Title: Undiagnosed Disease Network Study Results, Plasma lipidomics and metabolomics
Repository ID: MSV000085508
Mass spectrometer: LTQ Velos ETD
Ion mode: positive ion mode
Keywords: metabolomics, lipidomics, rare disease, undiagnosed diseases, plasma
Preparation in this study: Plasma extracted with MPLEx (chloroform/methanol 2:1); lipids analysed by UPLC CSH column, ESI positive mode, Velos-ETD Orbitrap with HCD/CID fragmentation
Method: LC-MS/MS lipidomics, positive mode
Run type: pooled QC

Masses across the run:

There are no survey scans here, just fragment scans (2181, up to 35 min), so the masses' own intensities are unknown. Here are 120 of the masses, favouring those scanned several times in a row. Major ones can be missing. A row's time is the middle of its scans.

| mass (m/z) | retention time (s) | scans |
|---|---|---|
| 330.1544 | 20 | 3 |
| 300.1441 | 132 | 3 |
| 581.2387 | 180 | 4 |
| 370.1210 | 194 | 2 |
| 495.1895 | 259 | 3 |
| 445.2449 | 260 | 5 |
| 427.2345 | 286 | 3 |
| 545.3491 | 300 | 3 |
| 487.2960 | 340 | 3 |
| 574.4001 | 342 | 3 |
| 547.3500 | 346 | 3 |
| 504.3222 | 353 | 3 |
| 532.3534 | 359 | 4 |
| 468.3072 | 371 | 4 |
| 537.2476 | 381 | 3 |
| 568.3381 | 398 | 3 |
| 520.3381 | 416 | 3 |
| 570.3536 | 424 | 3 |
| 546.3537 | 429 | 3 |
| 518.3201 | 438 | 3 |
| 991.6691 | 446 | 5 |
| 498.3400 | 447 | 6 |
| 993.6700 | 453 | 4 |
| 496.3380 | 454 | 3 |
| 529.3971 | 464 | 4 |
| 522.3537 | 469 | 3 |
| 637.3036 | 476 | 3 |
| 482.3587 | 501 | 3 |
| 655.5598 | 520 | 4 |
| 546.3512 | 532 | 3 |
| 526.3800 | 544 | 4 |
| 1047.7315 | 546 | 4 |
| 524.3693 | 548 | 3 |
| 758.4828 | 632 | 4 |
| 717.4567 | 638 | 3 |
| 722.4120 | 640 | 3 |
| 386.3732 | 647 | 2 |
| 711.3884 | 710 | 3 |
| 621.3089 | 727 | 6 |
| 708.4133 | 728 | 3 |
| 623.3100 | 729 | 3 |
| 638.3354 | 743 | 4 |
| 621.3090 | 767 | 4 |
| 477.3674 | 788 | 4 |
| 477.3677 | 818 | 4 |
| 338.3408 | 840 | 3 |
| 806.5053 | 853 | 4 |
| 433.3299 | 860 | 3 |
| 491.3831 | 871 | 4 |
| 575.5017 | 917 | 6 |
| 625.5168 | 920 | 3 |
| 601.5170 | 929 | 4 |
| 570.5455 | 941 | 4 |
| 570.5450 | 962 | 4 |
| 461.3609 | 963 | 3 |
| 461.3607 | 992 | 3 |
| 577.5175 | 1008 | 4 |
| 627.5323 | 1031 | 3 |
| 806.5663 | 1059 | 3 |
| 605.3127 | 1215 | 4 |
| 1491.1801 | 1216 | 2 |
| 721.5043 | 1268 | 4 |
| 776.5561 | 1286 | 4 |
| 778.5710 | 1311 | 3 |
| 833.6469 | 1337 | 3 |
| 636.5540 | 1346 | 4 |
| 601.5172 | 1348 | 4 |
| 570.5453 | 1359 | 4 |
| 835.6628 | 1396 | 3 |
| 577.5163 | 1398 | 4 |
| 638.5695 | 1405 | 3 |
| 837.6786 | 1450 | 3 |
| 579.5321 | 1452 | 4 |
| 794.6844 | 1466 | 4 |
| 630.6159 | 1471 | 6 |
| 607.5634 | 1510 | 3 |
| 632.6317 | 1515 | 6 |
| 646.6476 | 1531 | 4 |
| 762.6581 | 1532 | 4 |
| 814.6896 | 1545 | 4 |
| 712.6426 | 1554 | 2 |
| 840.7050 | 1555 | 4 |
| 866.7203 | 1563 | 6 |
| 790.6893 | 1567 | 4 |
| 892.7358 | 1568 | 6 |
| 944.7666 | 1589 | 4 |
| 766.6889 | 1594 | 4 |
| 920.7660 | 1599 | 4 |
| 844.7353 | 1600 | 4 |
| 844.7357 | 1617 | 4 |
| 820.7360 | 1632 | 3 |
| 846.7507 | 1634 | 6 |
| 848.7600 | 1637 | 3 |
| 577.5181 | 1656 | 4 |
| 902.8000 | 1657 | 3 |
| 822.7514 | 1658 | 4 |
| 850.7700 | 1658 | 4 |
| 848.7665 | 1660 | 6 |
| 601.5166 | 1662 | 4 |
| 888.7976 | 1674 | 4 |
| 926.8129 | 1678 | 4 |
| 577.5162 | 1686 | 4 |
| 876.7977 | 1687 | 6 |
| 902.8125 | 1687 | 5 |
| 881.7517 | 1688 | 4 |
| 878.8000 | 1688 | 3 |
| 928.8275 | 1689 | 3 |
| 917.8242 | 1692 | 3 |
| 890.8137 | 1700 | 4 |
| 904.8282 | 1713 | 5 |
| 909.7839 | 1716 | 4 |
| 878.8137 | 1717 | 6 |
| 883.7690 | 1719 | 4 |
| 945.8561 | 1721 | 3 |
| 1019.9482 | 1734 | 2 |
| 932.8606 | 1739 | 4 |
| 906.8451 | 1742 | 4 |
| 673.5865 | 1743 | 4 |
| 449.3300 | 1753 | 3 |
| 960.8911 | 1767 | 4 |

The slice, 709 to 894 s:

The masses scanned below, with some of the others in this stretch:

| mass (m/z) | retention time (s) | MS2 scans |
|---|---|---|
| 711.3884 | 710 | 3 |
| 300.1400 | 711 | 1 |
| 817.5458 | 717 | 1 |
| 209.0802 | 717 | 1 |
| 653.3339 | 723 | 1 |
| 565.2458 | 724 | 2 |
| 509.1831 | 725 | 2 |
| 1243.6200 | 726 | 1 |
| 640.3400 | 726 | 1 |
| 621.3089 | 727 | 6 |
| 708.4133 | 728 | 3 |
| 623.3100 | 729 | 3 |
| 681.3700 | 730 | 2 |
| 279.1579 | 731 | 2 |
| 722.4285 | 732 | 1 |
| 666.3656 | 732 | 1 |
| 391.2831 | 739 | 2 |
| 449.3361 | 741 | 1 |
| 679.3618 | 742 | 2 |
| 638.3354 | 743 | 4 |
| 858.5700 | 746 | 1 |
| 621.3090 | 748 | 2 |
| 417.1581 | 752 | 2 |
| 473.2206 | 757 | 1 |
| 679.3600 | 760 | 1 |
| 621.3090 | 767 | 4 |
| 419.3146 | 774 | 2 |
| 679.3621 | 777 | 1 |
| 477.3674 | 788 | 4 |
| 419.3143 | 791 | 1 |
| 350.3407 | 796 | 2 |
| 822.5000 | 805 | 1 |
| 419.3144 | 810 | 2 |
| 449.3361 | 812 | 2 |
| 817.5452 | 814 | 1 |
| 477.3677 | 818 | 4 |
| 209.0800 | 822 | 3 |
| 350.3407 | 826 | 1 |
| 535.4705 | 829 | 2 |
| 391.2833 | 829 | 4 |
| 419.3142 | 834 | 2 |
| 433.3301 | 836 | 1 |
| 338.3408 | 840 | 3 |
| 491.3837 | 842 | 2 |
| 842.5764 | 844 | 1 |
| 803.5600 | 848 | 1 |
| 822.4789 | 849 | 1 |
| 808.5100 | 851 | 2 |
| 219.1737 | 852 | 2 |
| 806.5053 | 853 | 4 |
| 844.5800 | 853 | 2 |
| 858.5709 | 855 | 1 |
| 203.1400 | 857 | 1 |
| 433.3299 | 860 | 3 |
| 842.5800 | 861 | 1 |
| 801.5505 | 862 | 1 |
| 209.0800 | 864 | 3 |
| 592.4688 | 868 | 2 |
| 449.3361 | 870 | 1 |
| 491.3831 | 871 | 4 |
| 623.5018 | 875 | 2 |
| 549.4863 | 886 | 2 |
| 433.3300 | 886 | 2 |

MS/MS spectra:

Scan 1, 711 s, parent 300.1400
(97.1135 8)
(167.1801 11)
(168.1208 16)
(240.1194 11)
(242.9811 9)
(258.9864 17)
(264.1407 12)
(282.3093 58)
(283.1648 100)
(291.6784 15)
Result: Best ion formula, uncertain: C10H18N7O4+. This scan alone may not settle the call.

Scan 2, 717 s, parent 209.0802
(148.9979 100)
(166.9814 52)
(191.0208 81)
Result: Best ion formula, uncertain: C11H13O4+. Some main peaks are unassigned, so the spectrum may be mixed.

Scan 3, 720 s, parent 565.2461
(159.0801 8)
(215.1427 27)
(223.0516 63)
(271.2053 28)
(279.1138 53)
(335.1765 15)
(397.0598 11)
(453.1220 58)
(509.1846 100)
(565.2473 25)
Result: Best ion formula, uncertain: C29H43O7P2+.
Annotated peaks: 565.2473 precursor; 509.1846 C25H35O7P2+ (loss of C4H8); 453.1220 C21H27O7P2+ (loss of C8H16); 397.0598 C17H19O7P2+ (loss of C12H24); 335.1765 C19H28O3P+; 279.1138 C15H20O3P+; 271.2053 C19H27O+; 223.0516 C11H12O3P+; 215.1427 C15H19O+; 159.0801 C11H11O+

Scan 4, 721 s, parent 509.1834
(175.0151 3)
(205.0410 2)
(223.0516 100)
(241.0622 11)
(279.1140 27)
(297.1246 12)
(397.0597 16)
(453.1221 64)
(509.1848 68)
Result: Reads as metal adduct ion.

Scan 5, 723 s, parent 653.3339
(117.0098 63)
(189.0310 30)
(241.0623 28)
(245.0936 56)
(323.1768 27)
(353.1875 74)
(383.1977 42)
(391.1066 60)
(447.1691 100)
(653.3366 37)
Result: Best ion formula, uncertain: C34H55O8P2+.
Annotated peaks: 653.3366 precursor; 447.1691 C20H33O7P2+; 391.1066 C16H25O7P2+; 383.1977 C20H32O5P+; 353.1875 C19H30O4P+; 323.1768 C18H28O3P+; 245.0936 C11H18O4P+; 241.0623 C11H14O4P+; 189.0310 C7H10O4P+

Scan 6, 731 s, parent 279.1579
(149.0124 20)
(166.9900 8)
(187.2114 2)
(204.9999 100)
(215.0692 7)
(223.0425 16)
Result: Ion formula C16H23O4+; adduct and structure open. This scan alone may not settle the call. Some main peaks are unassigned, so the spectrum may be mixed.

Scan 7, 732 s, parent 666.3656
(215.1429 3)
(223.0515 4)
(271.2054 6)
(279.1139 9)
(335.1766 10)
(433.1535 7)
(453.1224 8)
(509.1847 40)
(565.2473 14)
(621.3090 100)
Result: Losses from the precursor: C2H7N to 621.3090. Tentative formulas, best first: C35H58NO7P2+ 0.44. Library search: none.

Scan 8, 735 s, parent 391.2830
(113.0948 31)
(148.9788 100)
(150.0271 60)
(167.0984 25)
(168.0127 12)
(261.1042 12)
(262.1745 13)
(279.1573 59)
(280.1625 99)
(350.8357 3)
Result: Likely formula C24H38O4 ([M+H]+, ion C24H39O4+). Some main peaks are unassigned, so the spectrum may be mixed.

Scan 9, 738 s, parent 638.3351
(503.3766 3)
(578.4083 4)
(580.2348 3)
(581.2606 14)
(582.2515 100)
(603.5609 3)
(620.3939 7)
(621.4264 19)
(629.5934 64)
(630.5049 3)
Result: Ion formula C33H54NO7P2+; adduct and structure open. This ion alone may not settle the call. Some main peaks are unassigned, so the spectrum may be mixed.

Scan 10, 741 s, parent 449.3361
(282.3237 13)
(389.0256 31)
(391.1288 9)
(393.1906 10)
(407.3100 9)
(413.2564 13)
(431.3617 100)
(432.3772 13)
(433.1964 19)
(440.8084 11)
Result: Ion formula C26H45N2O4+; adduct and structure open. This scan alone may not settle the call. Some main peaks are unassigned, so the spectrum may be mixed.

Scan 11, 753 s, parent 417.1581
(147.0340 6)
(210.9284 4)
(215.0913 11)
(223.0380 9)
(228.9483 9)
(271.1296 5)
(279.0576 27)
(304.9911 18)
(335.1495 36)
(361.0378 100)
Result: Best ion formula, uncertain: C19H31O6P2+. This scan alone may not settle the call. Some main peaks are unassigned, so the spectrum may be mixed.

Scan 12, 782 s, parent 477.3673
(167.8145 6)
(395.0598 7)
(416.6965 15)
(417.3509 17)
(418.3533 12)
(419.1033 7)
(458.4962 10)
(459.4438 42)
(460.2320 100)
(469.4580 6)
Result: Best ion formula, uncertain: C28H49N2O4+. This scan alone may not settle the call. Some main peaks are unassigned, so the spectrum may be mixed.

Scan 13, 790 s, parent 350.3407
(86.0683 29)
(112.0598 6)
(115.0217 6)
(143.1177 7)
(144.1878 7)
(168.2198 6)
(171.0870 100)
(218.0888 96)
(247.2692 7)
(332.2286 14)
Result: Small ions: 143.1177 C7H15N2O+. Formula: undetermined. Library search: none.

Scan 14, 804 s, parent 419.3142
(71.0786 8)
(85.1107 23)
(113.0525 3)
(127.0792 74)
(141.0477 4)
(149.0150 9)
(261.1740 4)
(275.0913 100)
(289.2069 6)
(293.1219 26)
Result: Best ion formula, uncertain: C26H43O4+. This scan alone may not settle the call. Some main peaks are unassigned, so the spectrum may be mixed.

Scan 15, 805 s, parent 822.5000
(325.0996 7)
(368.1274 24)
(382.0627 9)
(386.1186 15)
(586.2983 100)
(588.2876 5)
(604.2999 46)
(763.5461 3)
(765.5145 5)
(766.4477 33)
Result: Likely formula C48H69N3O7 ([M+Na]+, ion C48H69N3NaO7+). This scan alone may not settle the call.
Chance of each structure for C48H69N3O7 [M+Na]+: CC(C)(C)c1cc(Cn2c(=O)n(Cc3cc(C(C)(C)C)c(O)c(C(C)(C)C)c3)c(=O)n(Cc3cc(C(C)(C)C)c(O)c(C(C)(C)CO)c3)c2=O)cc(C(C)(C)C)c1O (in silico): 0.05; CC(C)(C)c1cc(Cn2c(=O)n(Cc3cc(C(C)(C)C)c(O)c(C(C)(C)C)c3)c(=O)n(C(O)c3cc(C(C)(C)C)c(O)c(C(C)(C)C)c3)c2=O)cc(C(C)(C)C)c1O (in silico): 0.03; CC(C)(C)c1cc(Cn2c(=O)n(Cc3cc(C(C)(C)C)c(O)c(C(C)(C)C)c3)c(=O)n(Cc3cc(C(C)(C)C)c(O)c(C(C)(C)C)c3O)c2=O)cc(C(C)(C)C)c1O (in silico): 0.03; other: 0.89
Annotated peaks: 586.2983 C33H43N2NaO6+•; 386.1186 C18H21NNaO7+; 368.1274 C24H18NO3+

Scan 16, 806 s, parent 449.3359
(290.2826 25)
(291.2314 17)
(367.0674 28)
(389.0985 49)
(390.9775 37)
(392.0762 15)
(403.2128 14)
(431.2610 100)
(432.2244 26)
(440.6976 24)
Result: Best ion formula, uncertain: C26H45N2O4+. This scan alone may not settle the call. Some main peaks are unassigned, so the spectrum may be mixed.

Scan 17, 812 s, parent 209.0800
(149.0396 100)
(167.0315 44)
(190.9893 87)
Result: Best ion formula, uncertain: C11H13O4+. This scan alone may not settle the call. Some main peaks are unassigned, so the spectrum may be mixed.

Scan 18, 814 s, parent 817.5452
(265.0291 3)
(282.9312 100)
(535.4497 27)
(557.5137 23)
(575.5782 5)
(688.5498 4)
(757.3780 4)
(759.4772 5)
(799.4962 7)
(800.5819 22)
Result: Best ion formula, uncertain: C48H73N4O7+. This ion alone may not settle the call. Some main peaks are unassigned, so the spectrum may be mixed.

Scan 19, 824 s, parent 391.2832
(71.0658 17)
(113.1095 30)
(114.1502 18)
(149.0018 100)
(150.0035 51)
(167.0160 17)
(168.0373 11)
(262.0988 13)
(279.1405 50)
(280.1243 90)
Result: Best ion formula, uncertain: C24H39O4+. This scan alone may not settle the call. Some main peaks are unassigned, so the spectrum may be mixed.

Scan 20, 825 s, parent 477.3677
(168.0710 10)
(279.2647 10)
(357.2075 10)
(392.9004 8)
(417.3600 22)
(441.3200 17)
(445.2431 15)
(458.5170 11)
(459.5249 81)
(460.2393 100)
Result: Best ion formula, uncertain: C28H49N2O4+. This scan alone may not settle the call. Some main peaks are unassigned, so the spectrum may be mixed.

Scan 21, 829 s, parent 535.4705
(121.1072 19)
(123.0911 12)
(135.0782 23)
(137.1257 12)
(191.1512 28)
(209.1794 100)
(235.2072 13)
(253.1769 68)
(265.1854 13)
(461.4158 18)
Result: Ion formula C34H63O4+; adduct and structure open. This scan alone may not settle the call.

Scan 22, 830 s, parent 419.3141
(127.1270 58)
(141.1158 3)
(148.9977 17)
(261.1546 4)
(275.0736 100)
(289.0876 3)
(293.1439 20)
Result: Best ion formula, uncertain: C26H43O4+. Some main peaks are unassigned, so the spectrum may be mixed.

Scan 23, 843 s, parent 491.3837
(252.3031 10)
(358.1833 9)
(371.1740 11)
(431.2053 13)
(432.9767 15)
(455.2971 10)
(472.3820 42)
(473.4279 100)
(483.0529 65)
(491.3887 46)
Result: Best ion formula, uncertain: C29H51N2O4+. This scan alone may not settle the call. Some main peaks are unassigned, so the spectrum may be mixed.

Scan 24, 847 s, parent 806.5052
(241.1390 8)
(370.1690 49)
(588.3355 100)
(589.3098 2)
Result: Best ion formula, uncertain: C48H69N3NaO6+. This scan alone may not settle the call.

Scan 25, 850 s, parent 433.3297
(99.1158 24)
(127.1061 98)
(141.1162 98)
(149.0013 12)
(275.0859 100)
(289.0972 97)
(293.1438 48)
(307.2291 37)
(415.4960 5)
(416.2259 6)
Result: Best ion formula, uncertain: C27H45O4+. This scan alone may not settle the call. Some main peaks are unassigned, so the spectrum may be mixed.

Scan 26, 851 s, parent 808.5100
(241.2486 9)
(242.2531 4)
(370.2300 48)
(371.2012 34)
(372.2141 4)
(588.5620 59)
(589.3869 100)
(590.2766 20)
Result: Best ion formula, uncertain: C48H69N3NaO6+. What was isolated is the M+2 isotope of that ion.

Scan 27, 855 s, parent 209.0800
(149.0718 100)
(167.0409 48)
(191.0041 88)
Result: Best ion formula, uncertain: C11H13O4+. Some main peaks are unassigned, so the spectrum may be mixed.

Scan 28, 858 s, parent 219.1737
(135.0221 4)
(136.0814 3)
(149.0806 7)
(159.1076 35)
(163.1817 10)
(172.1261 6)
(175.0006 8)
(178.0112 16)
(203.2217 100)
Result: Best ion formula, uncertain: C15H23O+. Some main peaks are unassigned, so the spectrum may be mixed.

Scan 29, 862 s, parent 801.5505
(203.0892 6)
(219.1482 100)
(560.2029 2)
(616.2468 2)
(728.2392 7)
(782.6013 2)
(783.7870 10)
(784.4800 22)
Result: [M+NH4]+ of C48H69N3O6; a weak lead is Irganox 3114, CC(C)(C)c1cc(Cn2c(=O)n(Cc3cc(C(C)(C)C)c(O)c(C(C)(C)C)c3)c(=O)n(Cc3cc(C(C)(C)C)c(O)c(C(C)(C)C)c3)c2=O)cc(C(C)(C)C)c1O or something close to it. This scan alone may not settle the call.
Chance of each structure for C48H69N3O6 [M+NH4]+: Irganox 3114, CC(C)(C)c1cc(Cn2c(=O)n(Cc3cc(C(C)(C)C)c(O)c(C(C)(C)C)c3)c(=O)n(Cc3cc(C(C)(C)C)c(O)c(C(C)(C)C)c3)c2=O)cc(C(C)(C)C)c1O: 0.31; other: 0.69
Annotated peaks: 219.1482 C13H19N2O+

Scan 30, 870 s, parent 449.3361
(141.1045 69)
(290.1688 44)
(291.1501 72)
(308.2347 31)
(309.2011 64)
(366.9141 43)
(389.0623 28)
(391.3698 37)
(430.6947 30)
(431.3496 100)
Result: Best ion formula, uncertain: C26H45N2O4+. This scan alone may not settle the call. Some main peaks are unassigned, so the spectrum may be mixed.

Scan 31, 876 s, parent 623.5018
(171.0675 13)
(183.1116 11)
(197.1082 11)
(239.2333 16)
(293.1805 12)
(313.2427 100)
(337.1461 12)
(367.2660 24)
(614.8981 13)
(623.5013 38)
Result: Ion formula C41H67O4+; adduct and structure open. This scan alone may not settle the call. Some main peaks are unassigned, so the spectrum may be mixed.

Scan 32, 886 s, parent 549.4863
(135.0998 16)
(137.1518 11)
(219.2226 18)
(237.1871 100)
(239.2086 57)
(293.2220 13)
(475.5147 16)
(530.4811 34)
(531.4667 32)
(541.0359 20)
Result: Ion formula C35H65O4+; adduct and structure open. This scan alone may not settle the call.

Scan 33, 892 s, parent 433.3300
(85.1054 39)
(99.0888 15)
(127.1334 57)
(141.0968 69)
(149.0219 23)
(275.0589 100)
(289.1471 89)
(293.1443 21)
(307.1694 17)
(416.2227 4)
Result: Best ion formula, uncertain: C27H45O4+. This scan alone may not settle the call. Some main peaks are unassigned, so the spectrum may be mixed.

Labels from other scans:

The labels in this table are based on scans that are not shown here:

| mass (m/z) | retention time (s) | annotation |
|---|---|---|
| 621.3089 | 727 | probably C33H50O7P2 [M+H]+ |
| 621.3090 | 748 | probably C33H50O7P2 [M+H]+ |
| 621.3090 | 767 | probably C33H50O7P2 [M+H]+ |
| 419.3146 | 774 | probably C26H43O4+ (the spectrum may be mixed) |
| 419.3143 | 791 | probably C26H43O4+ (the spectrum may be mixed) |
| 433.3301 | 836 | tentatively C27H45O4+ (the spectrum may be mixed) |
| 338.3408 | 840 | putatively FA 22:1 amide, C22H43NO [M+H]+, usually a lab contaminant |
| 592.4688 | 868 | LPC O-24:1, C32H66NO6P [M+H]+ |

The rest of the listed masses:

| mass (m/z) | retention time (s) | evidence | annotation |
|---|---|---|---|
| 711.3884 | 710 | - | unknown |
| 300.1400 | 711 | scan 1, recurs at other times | tentatively C10H18N7O4+ (perhaps background, or a peak's tail) |
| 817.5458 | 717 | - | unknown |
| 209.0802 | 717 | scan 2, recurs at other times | tentatively C11H13O4+ (the spectrum may be mixed) (perhaps background, or a peak's tail) |
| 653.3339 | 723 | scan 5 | tentatively C34H55O8P2+ |
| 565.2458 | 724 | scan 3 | tentatively C29H43O7P2+ |
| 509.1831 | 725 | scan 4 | probably a metal adduct ion |
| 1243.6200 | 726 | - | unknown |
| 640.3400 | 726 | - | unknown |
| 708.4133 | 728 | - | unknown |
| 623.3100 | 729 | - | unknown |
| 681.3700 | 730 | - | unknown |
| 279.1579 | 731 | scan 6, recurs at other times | probably C16H23O4+ (the spectrum may be mixed) (perhaps background, or a peak's tail) |
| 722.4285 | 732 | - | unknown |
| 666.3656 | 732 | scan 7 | unknown |
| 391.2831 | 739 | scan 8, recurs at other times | probably C24H38O4 [M+H]+ (the spectrum may be mixed) (perhaps background, or a peak's tail) |
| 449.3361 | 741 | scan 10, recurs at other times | probably C26H45N2O4+ (the spectrum may be mixed) (perhaps background, or a peak's tail) |
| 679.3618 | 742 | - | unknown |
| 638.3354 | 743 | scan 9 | probably C33H54NO7P2+ (the spectrum may be mixed) |
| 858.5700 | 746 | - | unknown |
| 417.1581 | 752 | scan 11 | tentatively C19H31O6P2+ (the spectrum may be mixed) |
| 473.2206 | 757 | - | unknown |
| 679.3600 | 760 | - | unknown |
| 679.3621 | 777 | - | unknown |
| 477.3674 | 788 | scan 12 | tentatively C28H49N2O4+ (the spectrum may be mixed) |
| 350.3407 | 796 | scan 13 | unknown |
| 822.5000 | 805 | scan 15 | probably C48H69N3O7 [M+Na]+ |
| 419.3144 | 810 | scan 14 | tentatively C26H43O4+ (the spectrum may be mixed) |
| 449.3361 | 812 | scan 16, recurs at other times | tentatively C26H45N2O4+ (the spectrum may be mixed) (perhaps background, or a peak's tail) |
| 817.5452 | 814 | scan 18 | tentatively C48H73N4O7+ (the spectrum may be mixed) |
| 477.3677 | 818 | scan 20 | tentatively C28H49N2O4+ (the spectrum may be mixed) |
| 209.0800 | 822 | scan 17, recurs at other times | tentatively C11H13O4+ (the spectrum may be mixed) (perhaps background, or a peak's tail) |
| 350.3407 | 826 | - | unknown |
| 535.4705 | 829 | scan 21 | probably C34H63O4+ |
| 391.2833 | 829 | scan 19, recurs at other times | tentatively C24H39O4+ (the spectrum may be mixed) (perhaps background, or a peak's tail) |
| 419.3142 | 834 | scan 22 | tentatively C26H43O4+ (the spectrum may be mixed) |
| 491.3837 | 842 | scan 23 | tentatively C29H51N2O4+ (the spectrum may be mixed) |
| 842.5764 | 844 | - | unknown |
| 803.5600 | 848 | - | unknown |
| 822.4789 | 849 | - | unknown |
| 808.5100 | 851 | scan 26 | perhaps an isotope peak of C48H69N3NaO6+ |
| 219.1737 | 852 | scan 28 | tentatively C15H23O+ (the spectrum may be mixed) |
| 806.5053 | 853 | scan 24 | tentatively C48H69N3NaO6+ |
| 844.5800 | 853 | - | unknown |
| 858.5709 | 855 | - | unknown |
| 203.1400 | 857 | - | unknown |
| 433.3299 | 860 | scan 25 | tentatively C27H45O4+ (the spectrum may be mixed) |
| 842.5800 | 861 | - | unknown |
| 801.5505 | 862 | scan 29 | tentatively Irganox 3114 or an isomer, C48H69N3O6 [M+NH4]+, usually a lab contaminant |
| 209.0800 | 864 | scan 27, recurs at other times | tentatively C11H13O4+ (the spectrum may be mixed) (perhaps background, or a peak's tail) |
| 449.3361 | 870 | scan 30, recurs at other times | tentatively C26H45N2O4+ (the spectrum may be mixed) (perhaps background, or a peak's tail) |
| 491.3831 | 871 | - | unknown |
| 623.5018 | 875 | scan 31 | probably C41H67O4+ (the spectrum may be mixed) |
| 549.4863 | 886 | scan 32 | probably C35H65O4+ |
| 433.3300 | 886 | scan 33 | tentatively C27H45O4+ (the spectrum may be mixed) |